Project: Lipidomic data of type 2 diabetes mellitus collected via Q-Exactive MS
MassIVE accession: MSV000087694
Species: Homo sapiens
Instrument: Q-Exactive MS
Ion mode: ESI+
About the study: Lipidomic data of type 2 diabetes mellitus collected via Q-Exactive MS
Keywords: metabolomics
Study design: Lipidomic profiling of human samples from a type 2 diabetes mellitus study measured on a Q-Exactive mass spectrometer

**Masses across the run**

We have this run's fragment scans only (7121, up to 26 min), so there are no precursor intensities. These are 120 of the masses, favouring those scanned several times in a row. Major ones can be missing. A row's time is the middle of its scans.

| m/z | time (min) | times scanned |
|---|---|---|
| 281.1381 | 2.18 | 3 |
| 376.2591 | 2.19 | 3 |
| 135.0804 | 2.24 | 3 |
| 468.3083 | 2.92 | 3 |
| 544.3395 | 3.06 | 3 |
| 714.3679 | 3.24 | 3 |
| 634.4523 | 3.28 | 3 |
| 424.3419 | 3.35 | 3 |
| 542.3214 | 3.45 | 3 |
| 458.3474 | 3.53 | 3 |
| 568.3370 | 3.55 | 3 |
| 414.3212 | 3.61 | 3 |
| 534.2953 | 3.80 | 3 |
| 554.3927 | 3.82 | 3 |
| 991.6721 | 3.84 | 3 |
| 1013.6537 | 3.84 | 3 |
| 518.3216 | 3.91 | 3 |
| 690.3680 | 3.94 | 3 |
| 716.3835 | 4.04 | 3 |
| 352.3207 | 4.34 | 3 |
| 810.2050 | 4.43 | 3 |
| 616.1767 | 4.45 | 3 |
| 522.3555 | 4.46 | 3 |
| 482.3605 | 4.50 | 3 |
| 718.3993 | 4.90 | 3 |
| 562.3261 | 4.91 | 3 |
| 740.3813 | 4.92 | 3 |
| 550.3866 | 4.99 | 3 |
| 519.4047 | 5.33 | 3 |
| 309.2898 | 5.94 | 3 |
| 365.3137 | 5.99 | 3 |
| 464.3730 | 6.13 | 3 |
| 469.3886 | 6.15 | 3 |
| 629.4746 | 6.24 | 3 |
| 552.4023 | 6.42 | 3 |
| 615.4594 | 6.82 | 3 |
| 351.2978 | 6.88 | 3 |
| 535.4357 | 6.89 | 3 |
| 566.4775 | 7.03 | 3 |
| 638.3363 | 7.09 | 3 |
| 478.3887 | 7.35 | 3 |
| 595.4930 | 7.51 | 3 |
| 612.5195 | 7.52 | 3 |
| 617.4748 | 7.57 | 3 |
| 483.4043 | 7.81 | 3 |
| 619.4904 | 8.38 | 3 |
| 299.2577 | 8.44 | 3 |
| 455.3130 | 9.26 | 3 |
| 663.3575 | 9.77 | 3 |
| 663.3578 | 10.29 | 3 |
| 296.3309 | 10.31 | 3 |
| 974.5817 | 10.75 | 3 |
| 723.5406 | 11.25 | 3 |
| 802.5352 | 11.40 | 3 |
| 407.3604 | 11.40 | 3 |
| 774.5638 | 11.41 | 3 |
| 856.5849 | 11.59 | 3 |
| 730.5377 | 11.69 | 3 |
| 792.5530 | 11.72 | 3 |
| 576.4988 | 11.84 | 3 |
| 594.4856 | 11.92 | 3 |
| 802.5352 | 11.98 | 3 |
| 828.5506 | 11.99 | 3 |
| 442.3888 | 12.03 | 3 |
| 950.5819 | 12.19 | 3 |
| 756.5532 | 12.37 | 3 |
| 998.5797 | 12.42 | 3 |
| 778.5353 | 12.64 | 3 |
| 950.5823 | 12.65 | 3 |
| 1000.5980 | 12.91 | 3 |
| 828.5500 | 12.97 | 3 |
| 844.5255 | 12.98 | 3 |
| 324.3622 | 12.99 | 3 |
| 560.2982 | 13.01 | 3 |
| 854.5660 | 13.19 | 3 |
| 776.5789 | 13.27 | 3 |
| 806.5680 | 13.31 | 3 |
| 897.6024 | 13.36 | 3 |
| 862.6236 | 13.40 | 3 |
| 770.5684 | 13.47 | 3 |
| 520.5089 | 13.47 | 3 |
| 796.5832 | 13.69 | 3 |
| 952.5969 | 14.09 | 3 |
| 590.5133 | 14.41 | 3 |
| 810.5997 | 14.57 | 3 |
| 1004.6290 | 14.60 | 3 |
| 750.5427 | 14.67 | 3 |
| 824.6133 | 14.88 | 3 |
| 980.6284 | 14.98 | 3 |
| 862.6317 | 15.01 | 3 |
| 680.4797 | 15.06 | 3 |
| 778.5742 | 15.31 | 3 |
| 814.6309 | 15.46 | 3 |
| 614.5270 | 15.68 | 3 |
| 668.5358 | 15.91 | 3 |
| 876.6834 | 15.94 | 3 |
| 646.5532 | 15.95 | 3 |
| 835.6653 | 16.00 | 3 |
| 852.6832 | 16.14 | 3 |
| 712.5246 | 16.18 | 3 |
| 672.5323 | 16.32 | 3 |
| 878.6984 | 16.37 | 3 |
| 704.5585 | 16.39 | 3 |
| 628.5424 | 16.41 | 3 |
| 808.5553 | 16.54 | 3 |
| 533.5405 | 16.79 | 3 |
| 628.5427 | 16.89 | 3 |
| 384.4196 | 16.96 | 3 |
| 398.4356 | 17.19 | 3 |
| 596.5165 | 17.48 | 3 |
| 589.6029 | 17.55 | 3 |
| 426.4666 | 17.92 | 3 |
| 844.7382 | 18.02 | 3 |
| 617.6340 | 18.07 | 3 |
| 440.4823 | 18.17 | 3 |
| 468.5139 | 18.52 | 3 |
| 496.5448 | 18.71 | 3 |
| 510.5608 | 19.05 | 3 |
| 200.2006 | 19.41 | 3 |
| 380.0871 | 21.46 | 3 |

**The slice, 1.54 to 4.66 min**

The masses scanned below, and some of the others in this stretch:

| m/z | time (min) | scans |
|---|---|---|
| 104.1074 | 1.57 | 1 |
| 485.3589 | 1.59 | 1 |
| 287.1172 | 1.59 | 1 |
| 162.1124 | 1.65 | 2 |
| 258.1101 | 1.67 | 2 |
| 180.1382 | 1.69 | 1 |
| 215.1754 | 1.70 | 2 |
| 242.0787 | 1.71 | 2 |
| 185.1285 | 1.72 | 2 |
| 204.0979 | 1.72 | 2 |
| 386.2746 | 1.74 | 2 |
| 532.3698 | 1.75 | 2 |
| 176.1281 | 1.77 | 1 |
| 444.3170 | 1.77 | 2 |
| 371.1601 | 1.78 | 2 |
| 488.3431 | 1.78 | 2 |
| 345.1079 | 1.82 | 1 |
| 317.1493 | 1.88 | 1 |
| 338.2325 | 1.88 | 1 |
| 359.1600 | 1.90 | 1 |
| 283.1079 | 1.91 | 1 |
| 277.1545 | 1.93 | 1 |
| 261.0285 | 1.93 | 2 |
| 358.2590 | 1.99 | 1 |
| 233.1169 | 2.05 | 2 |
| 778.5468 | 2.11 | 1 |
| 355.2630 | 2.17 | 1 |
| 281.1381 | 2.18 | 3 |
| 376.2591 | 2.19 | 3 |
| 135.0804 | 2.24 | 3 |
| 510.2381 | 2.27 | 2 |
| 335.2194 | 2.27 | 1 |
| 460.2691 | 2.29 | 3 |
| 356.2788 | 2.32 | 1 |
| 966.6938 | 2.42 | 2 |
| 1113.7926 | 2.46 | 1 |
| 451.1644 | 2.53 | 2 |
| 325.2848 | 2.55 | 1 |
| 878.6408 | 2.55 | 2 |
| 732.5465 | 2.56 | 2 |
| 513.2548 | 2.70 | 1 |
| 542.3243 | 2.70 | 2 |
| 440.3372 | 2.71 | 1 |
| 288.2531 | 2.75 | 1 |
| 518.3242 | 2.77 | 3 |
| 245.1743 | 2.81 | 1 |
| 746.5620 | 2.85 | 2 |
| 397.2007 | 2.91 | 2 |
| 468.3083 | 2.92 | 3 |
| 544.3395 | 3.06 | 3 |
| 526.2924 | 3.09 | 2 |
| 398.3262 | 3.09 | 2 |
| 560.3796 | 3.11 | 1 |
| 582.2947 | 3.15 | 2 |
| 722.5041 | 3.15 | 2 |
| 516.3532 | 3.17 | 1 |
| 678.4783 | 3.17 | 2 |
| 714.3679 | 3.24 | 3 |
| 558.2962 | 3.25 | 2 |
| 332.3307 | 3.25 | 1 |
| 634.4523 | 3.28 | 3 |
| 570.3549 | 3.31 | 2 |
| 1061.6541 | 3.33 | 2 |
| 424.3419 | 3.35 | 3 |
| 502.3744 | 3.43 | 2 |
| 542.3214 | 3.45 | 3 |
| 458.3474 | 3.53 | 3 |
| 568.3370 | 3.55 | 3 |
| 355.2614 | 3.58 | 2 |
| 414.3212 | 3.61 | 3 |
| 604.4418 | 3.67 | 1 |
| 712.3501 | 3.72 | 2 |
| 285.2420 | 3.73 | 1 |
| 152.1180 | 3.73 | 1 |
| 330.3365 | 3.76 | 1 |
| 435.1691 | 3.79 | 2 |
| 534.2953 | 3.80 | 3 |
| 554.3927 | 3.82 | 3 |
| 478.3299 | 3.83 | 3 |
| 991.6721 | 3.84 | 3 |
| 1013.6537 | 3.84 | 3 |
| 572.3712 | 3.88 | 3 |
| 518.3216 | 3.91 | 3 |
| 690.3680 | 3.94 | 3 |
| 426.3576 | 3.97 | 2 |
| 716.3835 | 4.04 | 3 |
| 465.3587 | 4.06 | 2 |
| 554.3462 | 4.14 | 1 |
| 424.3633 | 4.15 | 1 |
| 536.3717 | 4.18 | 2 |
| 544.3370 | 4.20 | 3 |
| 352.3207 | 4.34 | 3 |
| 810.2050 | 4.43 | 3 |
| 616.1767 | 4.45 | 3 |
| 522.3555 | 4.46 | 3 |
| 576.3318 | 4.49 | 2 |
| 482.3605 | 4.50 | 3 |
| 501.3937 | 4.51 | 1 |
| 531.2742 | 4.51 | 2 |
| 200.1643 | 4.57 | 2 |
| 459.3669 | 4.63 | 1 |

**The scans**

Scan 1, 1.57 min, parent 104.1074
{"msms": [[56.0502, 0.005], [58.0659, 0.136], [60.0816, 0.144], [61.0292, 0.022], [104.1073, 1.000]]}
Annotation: C5H14NO, seen as [M]+; assigned to Choline, C[N+](C)(C)CCO. Class: Organonitrogen compounds.
Ranked candidates for C5H14NO [M]+: 92% Choline, C[N+](C)(C)CCO; 8% something else
Assigned peaks: 58.0659 C3H8N+ dimethyliminium; 60.0816 C3H10N+ protonated trimethylamine; 104.1073 C5H14NO+ (precursor)

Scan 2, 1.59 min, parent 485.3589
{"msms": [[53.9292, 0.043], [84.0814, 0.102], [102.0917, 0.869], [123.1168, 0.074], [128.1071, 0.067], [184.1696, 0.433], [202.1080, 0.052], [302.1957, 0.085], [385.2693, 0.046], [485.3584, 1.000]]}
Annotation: Likely formula C26H48N2O6 ([M+H]+, ion C26H49N2O6+). Class: Piperidines.
Ranked candidates for C26H48N2O6 [M+H]+: 49% CC1(C)CC(OC(=O)CCC(=O)OC2CC(C)(C)N(CCO)C(C)(C)C2)CC(C)(C)N1CCO; 5% CCON1C(C)(C)CC(OC(=O)CCC(=O)OC2CC(C)(C)N(OCC)C(C)(C)C2)CC1(C)C; 46% something else
Assigned peaks: 84.0814 C5H10N+; 102.0917 C5H12NO+; 123.1168 C9H15+; 128.1071 C7H14NO+; 184.1696 C11H22NO+; 202.1080 C9H16NO4+; 485.3584 C26H49N2O6+ (precursor)

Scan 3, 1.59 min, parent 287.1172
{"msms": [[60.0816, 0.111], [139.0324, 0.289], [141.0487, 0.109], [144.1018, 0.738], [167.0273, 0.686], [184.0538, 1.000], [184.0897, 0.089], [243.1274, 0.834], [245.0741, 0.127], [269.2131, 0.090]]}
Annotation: Likely formula C11H19N4O3S ([M]+, ion C11H19N4O3S+). Class: Carboxylic acids and derivatives.
Ranked candidates for C11H19N4O3S [M]+: 17% C[N+](C)(C)C(Cc1cnc(SCC(N)=O)[nH]1)C(=O)O (in silico); 83% something else
Assigned peaks: 60.0816 C3H10N+; 139.0324 C6H7N2S+ loss of C5H12N2O3; 141.0487 C6H9N2S+ loss of C5H10N2O3; 144.1018 C7H14NO2+ loss of C4H5N3OS; 167.0273 C7H7N2OS+ loss of C4H12N2O2; 184.0538 C7H10N3OS+ loss of C4H9NO2; 243.1274 C10H19N4OS+ loss of CO2

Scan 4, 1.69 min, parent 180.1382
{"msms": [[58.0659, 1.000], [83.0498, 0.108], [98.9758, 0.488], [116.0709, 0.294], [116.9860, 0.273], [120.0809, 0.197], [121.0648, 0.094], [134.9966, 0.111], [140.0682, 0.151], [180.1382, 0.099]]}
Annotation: Composition C11H18NO+; not identified further.

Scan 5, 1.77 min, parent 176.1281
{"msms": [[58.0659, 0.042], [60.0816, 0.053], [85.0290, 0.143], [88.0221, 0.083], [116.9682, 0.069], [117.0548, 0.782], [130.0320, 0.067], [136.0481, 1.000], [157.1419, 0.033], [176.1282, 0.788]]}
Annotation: Best ion formula, uncertain: C8H18NO3+.

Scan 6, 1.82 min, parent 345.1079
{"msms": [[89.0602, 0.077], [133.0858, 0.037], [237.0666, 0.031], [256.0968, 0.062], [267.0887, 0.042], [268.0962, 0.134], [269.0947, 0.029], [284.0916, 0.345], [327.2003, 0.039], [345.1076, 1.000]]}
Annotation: Likely formula C17H16N2O6 ([M+H]+, ion C17H17N2O6+). Class: Benzene and substituted derivatives.
Ranked candidates for C17H16N2O6 [M+H]+: 52% Dehydronifedipine, COC(=O)c1c(C)nc(C)c(C(=O)OC)c1-c1ccccc1[N+](=O)[O-]; 7% COC(=O)c1c(C)nc(C)c(C(=O)OC)c1-c1cccc([N+](=O)[O-])c1; 41% something else
Assigned peaks: 89.0602 C4H9O2+; 237.0666 C14H9N2O2+ loss of C3H8O4; 256.0968 C15H14NO3+ loss of C2H3NO3; 284.0916 C16H14NO4+ loss of CH3NO2; 345.1076 C17H17N2O6+ (precursor)

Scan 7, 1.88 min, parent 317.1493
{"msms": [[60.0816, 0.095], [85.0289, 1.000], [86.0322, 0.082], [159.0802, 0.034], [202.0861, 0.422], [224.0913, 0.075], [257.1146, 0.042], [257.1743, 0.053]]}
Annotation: Best ion formula, uncertain: C17H21N2O4+.
Assigned peaks: 60.0816 C3H10N+; 85.0289 C4H5O2+; 202.0861 C12H12NO2+ loss of C5H9NO2

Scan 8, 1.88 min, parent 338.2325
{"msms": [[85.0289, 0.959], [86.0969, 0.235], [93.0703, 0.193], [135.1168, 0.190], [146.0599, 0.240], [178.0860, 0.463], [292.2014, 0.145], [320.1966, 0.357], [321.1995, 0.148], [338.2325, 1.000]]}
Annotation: Lipid: CAR 12:3 (C19H31NO4, [M+H]+).
Assigned peaks: 85.0289 C4H5O2+; 86.0969 C5H12N+; 93.0703 C7H9+; 135.1168 C10H15+; 146.0599 C9H8NO+; 178.0860 C10H12NO2+ loss of C9H20O2; 338.2325 C19H32NO4+ (precursor)

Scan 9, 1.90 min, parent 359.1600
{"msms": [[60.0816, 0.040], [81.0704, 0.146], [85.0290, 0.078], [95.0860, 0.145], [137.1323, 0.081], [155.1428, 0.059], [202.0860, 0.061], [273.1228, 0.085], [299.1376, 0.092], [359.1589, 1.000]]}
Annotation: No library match. No formula scored well. Small ions: 137.1323 C10H17+, 95.0860 C7H11+, 85.0290 C4H5O2+, 81.0704 C6H9+. Often a marker: 85.0290 (the acylcarnitine marker); isomers are possible.

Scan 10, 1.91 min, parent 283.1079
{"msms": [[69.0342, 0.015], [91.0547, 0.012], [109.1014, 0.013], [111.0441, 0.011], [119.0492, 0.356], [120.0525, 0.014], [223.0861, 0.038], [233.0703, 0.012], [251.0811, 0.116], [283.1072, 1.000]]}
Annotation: Likely formula C16H14N2O3 ([M+H]+, ion C16H15N2O3+).
Assigned peaks: 69.0342 C4H5O+; 119.0492 C8H7O+ loss of C8H8N2O2; 283.1072 C16H15N2O3+ (precursor)

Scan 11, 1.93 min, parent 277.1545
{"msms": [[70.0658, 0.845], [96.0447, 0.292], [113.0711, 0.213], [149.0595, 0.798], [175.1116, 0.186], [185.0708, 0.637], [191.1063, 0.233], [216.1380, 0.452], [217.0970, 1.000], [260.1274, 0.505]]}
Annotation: Composition C15H21N2O3+; not identified further.
Assigned peaks: 70.0658 C4H8N+; 96.0447 C5H6NO+ loss of C10H15NO2; 113.0711 C5H9N2O+ loss of C10H12O2; 149.0595 C9H9O2+ loss of C6H12N2O; 175.1116 C12H15O+ loss of C3H6N2O2; 191.1063 C12H15O2+ loss of C3H6N2O; 216.1380 C14H18NO+ loss of CH3NO2; 217.0970 C12H13N2O2+ loss of C3H8O

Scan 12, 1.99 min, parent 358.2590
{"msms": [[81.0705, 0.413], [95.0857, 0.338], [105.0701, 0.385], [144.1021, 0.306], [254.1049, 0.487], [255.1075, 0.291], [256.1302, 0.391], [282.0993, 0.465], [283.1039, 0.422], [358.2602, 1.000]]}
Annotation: Lipid: CAR 12:1;O (C19H35NO5, [M+H]+). The places of the oxygens and of any double bond are not determined.
Assigned peaks: 81.0705 C6H9+; 95.0857 C7H11+; 105.0701 C8H9+; 144.1021 C7H14NO2+; 358.2602 C19H36NO5+ (precursor)

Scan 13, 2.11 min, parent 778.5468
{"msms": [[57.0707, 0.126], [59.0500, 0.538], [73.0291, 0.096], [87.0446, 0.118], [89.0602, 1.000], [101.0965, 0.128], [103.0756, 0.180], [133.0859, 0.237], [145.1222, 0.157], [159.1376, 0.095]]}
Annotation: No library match. No formula scored well. Small ions: 145.1222 C8H17O2+, 133.0859 C6H13O3+, 103.0756 C5H11O2+, 101.0965 C6H13O+, 89.0602 C4H9O2+, 87.0446 C4H7O2+, 73.0291 C3H5O2+. Often a marker: 133.0859 (polyethylene glycol unit), 89.0602 (polyethylene glycol unit); isomers are possible.

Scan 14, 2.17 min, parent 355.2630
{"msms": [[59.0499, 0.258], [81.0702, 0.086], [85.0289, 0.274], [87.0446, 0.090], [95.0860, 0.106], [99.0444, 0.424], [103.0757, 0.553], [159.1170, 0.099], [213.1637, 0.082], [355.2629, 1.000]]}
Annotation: Composition C24H35O2+; not identified further. Class: Steroids and steroid derivatives. Possibly formed in the source.
Assigned peaks: 59.0499 C3H7O+; 81.0702 C6H9+; 85.0289 C4H5O2+; 87.0446 C4H7O2+; 95.0860 C7H11+; 99.0444 C5H7O2+; 103.0757 C5H11O2+; 159.1170 C12H15+ loss of C12H20O2; 213.1637 C16H21+ loss of C8H14O2; 355.2629 C24H35O2+ (precursor)

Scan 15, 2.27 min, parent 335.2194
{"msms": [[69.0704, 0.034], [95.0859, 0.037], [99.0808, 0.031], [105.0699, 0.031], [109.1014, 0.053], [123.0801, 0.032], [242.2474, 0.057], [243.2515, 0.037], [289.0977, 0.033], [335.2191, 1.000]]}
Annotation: Best ion formula, uncertain: C18H32NaO4+. This ion alone may not settle the call.

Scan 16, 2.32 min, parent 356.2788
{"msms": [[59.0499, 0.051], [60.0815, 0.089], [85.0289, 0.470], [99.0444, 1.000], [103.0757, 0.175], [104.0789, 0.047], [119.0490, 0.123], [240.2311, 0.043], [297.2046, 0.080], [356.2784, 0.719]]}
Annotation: Composition C20H38NO4+; not identified further. Class: Fatty Acyls.
Assigned peaks: 59.0499 C3H7O+; 60.0815 C3H10N+; 85.0289 C4H5O2+; 99.0444 C5H7O2+; 103.0757 C5H11O2+; 119.0490 C8H7O+; 356.2784 C20H38NO4+ (precursor)

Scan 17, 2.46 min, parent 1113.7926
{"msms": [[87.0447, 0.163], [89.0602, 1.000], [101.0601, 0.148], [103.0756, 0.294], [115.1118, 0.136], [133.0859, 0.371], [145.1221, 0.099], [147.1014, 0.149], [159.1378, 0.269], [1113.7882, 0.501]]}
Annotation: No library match. No formula scored well. Small ions: 133.0859 C6H13O3+, 115.1118 C7H15O+, 103.0756 C5H11O2+, 101.0601 C5H9O2+, 89.0602 C4H9O2+, 87.0447 C4H7O2+. Often a marker: 133.0859 (polyethylene glycol unit), 89.0602 (polyethylene glycol unit); isomers are possible.

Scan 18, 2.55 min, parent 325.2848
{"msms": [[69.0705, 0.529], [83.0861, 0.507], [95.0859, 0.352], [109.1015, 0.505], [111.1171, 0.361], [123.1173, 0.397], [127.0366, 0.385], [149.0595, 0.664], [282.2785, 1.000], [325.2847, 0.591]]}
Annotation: Composition C19H37N2O2+; not identified further.
Assigned peaks: 69.0705 C5H9+; 83.0861 C6H11+; 95.0859 C7H11+; 109.1015 C8H13+; 111.1171 C8H15+; 123.1173 C9H15+; 149.0595 C9H9O2+; 325.2847 C19H37N2O2+ (precursor)

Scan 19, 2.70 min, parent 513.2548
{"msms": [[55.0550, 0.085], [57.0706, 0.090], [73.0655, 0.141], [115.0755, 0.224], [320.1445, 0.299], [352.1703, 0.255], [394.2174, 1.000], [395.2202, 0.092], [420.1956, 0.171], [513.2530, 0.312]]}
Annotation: Likely formula C32H33FN2O3 ([M+H]+, ion C32H34FN2O3+). Class: Pyrroles.
Ranked candidates for C32H33FN2O3 [M+H]+: 22% COC(=O)CCCCn1c(-c2ccc(F)cc2)c(-c2ccccc2)c(C(=O)Nc2ccccc2)c1C(C)C (in silico); 78% something else
Assigned peaks: 55.0550 C4H7+; 57.0706 C4H9+; 73.0655 C4H9O+; 115.0755 C6H11O2+; 352.1703 C25H22NO+ loss of C7H12FNO2; 394.2174 C28H28NO+ loss of C4H6FNO2; 420.1956 C29H26NO2+ loss of C3H8FNO; 513.2530 C32H34FN2O3+ (precursor)

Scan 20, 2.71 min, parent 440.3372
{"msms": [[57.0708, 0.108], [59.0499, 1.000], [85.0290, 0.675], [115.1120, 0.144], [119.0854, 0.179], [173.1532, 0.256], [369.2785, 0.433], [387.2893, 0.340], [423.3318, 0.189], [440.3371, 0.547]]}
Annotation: [M+H]+ of CAR 18:2;O, C25H45NO5 (rule-based lipid annotation).
Assigned peaks: 57.0708 C4H9+; 59.0499 C3H7O+; 85.0290 C4H5O2+; 115.1120 C7H15O+; 119.0854 C9H11+; 173.1532 C10H21O2+; 387.2893 C25H39O3+ loss of 2 H2O + NH3; 440.3371 C25H46NO5+ (precursor)

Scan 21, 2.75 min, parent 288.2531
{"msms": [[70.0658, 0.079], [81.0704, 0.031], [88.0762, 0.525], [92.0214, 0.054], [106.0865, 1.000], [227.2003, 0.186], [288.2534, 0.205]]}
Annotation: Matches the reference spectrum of Lauryl diethanolamide. Formula C16H33NO3, ion [M+H]+, structure CCCCCCCCCCCC(=O)N(CCO)CCO. Chain, branch and double-bond positions are not determined.
Assigned peaks: 70.0658 C4H8N+; 81.0704 C6H9+; 88.0762 C4H10NO+; 106.0865 C4H12NO2+ loss of C12H22O; 227.2003 C14H27O2+ loss of C2H7NO; 288.2534 C16H34NO3+ (precursor)

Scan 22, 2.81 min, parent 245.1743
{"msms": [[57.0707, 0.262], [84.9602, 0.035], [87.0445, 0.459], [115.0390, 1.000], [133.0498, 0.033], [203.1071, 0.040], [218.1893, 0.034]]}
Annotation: Likely formula C13H24O4 ([M+H]+, ion C13H25O4+).
Ranked candidates for C13H24O4 [M+H]+: 13% dibutyl pentanedioate, CCCCOC(=O)CCCC(=O)OCCCC; 4% bis(2-methylpropyl) pentanedioate, CC(C)COC(=O)CCCC(=O)OCC(C)C; 83% something else
Assigned peaks: 57.0707 C4H9+ loss of C9H16O4; 87.0445 C4H7O2+ loss of C9H18O2; 115.0390 C5H7O3+ loss of C8H18O

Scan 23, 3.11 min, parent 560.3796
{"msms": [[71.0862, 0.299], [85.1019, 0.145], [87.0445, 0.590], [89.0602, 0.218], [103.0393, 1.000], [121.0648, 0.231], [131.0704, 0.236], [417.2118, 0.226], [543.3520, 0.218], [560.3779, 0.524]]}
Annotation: [M+NH4]+ of C29H50O9; a weak lead is CCCCCCCCCc1ccc(OCCOCCOCCOCCOCCOCCOCC(=O)O)cc1 or something close to it.
Ranked candidates for C29H50O9 [M+NH4]+: 36% CCCCCCCCCc1ccc(OCCOCCOCCOCCOCCOCCOCC(=O)O)cc1; 8% CCC(C)CCC(CC)c1ccc(OCCOCCOCCOCCOCCOCCOCC(=O)O)cc1; 56% something else
Assigned peaks: 71.0862 C5H11+; 85.1019 C6H13+; 87.0445 C4H7O2+; 89.0602 C4H9O2+; 103.0393 C4H7O3+; 121.0648 C8H9O+; 131.0704 C6H11O3+; 417.2118 C20H33O9+ loss of C9H21N; 560.3779 C29H54NO9+ (precursor)

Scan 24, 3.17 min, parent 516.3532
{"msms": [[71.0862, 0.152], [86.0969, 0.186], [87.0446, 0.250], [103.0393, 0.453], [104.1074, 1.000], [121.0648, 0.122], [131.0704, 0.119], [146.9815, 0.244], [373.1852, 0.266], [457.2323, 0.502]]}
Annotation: Best ion formula, uncertain: C27H50NO8+. This spectrum alone may not be enough to confirm it.
Assigned peaks: 71.0862 C5H11+; 87.0446 C4H7O2+; 103.0393 C4H7O3+; 121.0648 C8H9O+; 131.0704 C6H11O3+

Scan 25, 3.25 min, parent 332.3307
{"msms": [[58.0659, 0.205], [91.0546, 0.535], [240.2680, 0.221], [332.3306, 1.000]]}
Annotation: Benzyl-dimethyl-tetradecylammonium, CCCCCCCCCCCCCC[N+](C)(C)Cc1ccccc1 or a close isomer (C23H42N, [M]+). Class: Benzene and substituted derivatives.
Assigned peaks: 58.0659 C3H8N+; 91.0546 C7H7+; 332.3306 C23H42N+ (precursor)

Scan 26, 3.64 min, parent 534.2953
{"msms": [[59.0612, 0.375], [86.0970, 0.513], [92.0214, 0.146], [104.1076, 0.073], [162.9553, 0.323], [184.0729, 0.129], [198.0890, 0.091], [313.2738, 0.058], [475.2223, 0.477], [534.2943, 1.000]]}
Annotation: Probably LPC 16:0, C24H50NO7P, as [M+K]+.
Assigned peaks: 86.0970 C5H12N+; 104.1076 C5H14NO+; 162.9553 C2H5KO4P+; 184.0729 C5H15NO4P+; 313.2738 C19H37O3+; 475.2223 C21H41KO7P+ loss of C3H9N; 534.2943 C24H50KNO7P+ (precursor)

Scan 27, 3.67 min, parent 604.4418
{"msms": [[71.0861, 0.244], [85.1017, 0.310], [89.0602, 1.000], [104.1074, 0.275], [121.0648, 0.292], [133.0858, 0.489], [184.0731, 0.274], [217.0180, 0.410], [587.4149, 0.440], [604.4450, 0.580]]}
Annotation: Composition C32H62NO9+; not identified further. Class: Phenol ethers.
Assigned peaks: 71.0861 C5H11+; 85.1017 C6H13+; 121.0648 C8H9O+; 604.4450 C32H62NO9+ (precursor)

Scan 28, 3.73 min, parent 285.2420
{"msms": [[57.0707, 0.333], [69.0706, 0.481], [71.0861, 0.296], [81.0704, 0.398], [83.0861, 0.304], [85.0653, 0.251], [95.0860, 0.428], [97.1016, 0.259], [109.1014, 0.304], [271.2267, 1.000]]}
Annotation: Likely formula C17H32O3 ([M+H]+, ion C17H33O3+).
Ranked candidates for C17H32O3 [M+H]+: 10% methyl 12-oxohexadecanoate, CCCCC(=O)CCCCCCCCCCC(=O)OC; 3% methyl 11-oxohexadecanoate, CCCCCC(=O)CCCCCCCCCC(=O)OC; 87% something else
Assigned peaks: 57.0707 C4H9+; 69.0706 C5H9+; 71.0861 C5H11+; 81.0704 C6H9+; 83.0861 C6H11+; 85.0653 C5H9O+; 95.0860 C7H11+ loss of C10H22O3; 97.1016 C7H13+ loss of C10H20O3; 109.1014 C8H13+ loss of C9H20O3; 271.2267 C16H31O3+ loss of CH2

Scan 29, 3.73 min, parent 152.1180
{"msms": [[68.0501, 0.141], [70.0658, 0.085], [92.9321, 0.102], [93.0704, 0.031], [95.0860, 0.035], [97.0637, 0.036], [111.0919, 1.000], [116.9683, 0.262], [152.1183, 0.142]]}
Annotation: Composition C8H14N3+; not identified further. Class: Organonitrogen compounds.
Assigned peaks: 68.0501 C4H6N+ loss of C4H8N2; 70.0658 C4H8N+ loss of C4H6N2; 111.0919 C6H11N2+ loss of C2H3N; 152.1183 C8H14N3+ (precursor)

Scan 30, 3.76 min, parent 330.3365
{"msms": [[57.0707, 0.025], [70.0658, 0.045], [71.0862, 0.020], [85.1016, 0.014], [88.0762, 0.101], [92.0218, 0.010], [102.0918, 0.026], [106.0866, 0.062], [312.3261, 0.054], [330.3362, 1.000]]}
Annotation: Composition C20H44NO2+; not identified further.
Assigned peaks: 57.0707 C4H9+; 71.0862 C5H11+; 85.1016 C6H13+; 312.3261 C20H42NO+ loss of H2O; 330.3362 C20H44NO2+ (precursor)

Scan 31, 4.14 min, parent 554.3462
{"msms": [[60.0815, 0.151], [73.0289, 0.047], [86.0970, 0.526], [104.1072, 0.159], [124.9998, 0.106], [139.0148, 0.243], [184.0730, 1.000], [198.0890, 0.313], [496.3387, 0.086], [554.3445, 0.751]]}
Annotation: Likely formula C26H53NO9P ([M]+, ion C26H53NO9P+). Class: Glycerophospholipids.
Ranked candidates for C26H53NO9P [M]+: 15% CCCCCCCCCCCCCCCC(=O)OCC(COP(=O)(OC)OCC[N+](C)(C)C)OC(=O)O (in silico); 85% something else
Assigned peaks: 60.0815 C3H10N+; 73.0289 C3H5O2+; 86.0970 C5H12N+; 104.1072 C5H14NO+; 124.9998 C2H6O4P+; 184.0730 C5H15NO4P+; 198.0890 C6H17NO4P+; 554.3445 C26H53NO9P+ (precursor)

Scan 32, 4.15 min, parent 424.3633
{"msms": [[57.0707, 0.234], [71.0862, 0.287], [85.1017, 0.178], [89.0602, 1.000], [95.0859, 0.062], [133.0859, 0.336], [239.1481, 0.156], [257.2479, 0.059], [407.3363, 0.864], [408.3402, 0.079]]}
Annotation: [M+NH4]+ of C22H46O6; a weak lead is Laureth-5, CCCCCCCCCCCCOCCOCCOCCOCCOCCO or something close to it.
Assigned peaks: 57.0707 C4H9+; 71.0862 C5H11+; 85.1017 C6H13+; 95.0859 C7H11+

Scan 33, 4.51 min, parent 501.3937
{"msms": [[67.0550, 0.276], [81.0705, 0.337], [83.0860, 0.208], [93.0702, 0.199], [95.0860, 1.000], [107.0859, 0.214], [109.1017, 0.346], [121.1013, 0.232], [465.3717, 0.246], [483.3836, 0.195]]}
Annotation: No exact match. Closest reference: Dipterocarpol, CC(C)=CCCC(C)(O)C1CCC2(C)C1CCC1C3(C)CCC(=O)C(C)(C)C3CCC12C ([M+H]+ 443.3884), shifted by +58.0055 (+C2H2O2). Likely C32H52O4, observed as [M+H]+. Treat the relationship as a lead only.
Assigned peaks: 67.0550 C5H7+; 81.0705 C6H9+; 83.0860 C6H11+; 93.0702 C7H9+; 95.0860 C7H11+; 107.0859 C8H11+; 109.1017 C8H13+; 121.1013 C9H13+; 483.3836 C32H51O3+ loss of H2O

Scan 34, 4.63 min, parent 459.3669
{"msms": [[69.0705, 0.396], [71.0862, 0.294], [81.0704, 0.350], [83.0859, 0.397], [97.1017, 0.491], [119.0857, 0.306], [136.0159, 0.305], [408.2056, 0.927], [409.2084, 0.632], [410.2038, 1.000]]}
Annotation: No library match. No formula scored well. Small ions: 119.0857 C9H11+, 97.1017 C7H13+, 83.0859 C6H11+, 81.0704 C6H9+, 71.0862 C5H11+, 69.0705 C5H9+.

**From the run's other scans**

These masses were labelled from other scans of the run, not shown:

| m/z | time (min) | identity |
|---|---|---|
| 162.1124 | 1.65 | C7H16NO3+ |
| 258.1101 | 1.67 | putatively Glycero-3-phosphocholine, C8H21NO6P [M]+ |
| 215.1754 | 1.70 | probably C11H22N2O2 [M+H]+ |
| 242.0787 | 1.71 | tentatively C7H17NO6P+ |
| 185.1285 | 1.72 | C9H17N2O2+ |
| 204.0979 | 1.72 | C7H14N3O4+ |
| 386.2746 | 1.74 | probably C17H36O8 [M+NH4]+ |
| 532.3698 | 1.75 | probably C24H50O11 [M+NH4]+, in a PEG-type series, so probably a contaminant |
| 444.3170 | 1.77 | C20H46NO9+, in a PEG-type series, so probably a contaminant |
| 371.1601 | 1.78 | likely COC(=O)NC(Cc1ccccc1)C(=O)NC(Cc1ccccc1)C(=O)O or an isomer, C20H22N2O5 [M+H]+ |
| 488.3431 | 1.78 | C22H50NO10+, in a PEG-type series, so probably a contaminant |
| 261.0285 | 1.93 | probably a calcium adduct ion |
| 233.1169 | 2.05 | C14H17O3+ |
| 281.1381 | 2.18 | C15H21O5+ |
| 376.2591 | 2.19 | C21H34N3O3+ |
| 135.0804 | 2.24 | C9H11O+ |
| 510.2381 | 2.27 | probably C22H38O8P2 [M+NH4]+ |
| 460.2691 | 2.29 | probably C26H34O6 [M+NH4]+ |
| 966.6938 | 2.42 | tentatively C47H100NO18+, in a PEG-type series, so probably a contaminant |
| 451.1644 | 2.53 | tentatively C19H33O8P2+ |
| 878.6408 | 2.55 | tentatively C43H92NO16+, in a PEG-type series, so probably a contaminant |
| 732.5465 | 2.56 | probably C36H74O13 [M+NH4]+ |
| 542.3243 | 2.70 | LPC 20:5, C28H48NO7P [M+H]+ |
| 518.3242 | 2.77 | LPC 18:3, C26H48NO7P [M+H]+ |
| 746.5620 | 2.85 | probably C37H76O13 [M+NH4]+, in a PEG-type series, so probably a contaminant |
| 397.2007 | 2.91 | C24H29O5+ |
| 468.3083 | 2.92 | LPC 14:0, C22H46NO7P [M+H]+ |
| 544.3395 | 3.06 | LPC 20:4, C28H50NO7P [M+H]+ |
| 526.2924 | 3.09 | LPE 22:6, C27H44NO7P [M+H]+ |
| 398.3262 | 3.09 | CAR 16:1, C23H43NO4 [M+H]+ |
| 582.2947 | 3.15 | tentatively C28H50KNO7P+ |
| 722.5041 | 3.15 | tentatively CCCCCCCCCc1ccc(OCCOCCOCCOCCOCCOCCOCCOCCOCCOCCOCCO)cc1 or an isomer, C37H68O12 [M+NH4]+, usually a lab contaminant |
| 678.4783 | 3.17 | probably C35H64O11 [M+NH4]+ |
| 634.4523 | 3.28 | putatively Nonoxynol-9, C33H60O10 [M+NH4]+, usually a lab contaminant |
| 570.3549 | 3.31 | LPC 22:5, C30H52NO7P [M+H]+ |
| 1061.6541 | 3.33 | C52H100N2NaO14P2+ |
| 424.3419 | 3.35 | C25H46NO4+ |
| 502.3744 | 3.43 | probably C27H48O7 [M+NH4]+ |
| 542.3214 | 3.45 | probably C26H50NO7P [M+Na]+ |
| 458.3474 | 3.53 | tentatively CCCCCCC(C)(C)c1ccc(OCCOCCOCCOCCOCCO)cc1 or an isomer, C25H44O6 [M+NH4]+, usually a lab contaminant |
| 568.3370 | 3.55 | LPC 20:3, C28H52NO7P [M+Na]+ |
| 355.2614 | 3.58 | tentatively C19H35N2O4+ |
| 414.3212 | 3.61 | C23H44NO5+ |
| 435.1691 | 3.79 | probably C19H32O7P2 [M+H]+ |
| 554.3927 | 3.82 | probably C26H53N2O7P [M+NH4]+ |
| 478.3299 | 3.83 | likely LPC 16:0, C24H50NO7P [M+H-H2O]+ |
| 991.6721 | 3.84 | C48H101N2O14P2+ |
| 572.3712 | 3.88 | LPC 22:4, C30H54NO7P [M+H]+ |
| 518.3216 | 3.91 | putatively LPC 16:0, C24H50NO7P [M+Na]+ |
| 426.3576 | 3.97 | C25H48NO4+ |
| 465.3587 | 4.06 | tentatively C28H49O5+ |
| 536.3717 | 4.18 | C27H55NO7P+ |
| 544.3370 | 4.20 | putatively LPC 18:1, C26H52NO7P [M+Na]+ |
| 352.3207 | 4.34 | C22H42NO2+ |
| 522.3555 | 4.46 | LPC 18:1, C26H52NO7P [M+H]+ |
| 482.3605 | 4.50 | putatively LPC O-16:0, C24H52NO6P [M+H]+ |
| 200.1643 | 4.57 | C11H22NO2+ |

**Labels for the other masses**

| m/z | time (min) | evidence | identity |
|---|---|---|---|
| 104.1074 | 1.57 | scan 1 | Choline, C5H14NO [M]+ |
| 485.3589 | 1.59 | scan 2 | probably C26H48N2O6 [M+H]+ |
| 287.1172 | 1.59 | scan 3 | probably C11H19N4O3S [M]+ |
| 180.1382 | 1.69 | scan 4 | probably C11H18NO+ |
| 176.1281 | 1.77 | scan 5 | tentatively C8H18NO3+ |
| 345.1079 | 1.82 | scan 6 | probably C17H16N2O6 [M+H]+ |
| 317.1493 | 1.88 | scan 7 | tentatively C17H21N2O4+ |
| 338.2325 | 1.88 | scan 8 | CAR 12:3, C19H31NO4 [M+H]+ |
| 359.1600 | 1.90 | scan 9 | unlabelled |
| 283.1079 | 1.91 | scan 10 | probably C16H14N2O3 [M+H]+ |
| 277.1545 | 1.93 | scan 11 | C15H21N2O3+ |
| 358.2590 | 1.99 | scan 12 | CAR 12:1;O, C19H35NO5 [M+H]+ |
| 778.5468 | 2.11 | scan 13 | unlabelled |
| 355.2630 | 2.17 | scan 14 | C24H35O2+ |
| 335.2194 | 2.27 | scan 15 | tentatively C18H32NaO4+ |
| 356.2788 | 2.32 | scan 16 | C20H38NO4+ |
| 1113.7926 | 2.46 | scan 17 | unlabelled |
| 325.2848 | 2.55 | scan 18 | C19H37N2O2+ |
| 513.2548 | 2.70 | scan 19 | probably C32H33FN2O3 [M+H]+ |
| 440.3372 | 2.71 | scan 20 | CAR 18:2;O, C25H45NO5 [M+H]+ |
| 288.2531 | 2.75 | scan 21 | putatively Lauryl diethanolamide or an isomer, C16H33NO3 [M+H]+, usually a lab contaminant |
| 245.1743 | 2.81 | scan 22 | probably C13H24O4 [M+H]+ |
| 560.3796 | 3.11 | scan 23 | tentatively CCCCCCCCCc1ccc(OCCOCCOCCOCCOCCOCCOCC(=O)O)cc1 or an isomer, C29H50O9 [M+NH4]+, usually a lab contaminant |
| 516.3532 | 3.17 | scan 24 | tentatively C27H50NO8+ |
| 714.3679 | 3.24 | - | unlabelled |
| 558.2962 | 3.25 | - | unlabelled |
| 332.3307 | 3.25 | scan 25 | Benzyl-dimethyl-tetradecylammonium or an isomer, C23H42N [M]+, usually a lab contaminant |
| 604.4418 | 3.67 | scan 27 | C32H62NO9+ |
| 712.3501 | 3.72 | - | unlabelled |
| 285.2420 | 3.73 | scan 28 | probably C17H32O3 [M+H]+ |
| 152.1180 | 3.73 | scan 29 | C8H14N3+ |
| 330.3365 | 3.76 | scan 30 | C20H44NO2+ |
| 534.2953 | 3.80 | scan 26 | likely LPC 16:0, C24H50NO7P [M+K]+ |
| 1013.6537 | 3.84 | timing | probably [2M+Na]+ of the molecule that gives 534.2953 (likely LPC 16:0) |
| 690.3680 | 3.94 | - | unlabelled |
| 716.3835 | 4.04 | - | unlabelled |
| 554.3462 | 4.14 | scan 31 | probably C26H53NO9P [M]+ |
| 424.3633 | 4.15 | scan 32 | tentatively Laureth-5 or an isomer, C22H46O6 [M+NH4]+, usually a lab contaminant |
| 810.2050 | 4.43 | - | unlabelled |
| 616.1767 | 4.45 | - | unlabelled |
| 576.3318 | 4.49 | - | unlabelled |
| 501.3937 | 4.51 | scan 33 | probably C32H52O4 [M+H]+ |
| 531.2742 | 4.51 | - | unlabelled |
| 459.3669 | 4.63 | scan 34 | unlabelled |

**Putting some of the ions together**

- At 3.80 min, 2 masses probably come from one molecule, likely LPC 16:0 (C24H50NO7P): 534.2953 [M+K]+ and 1013.6537 [2M+Na]+.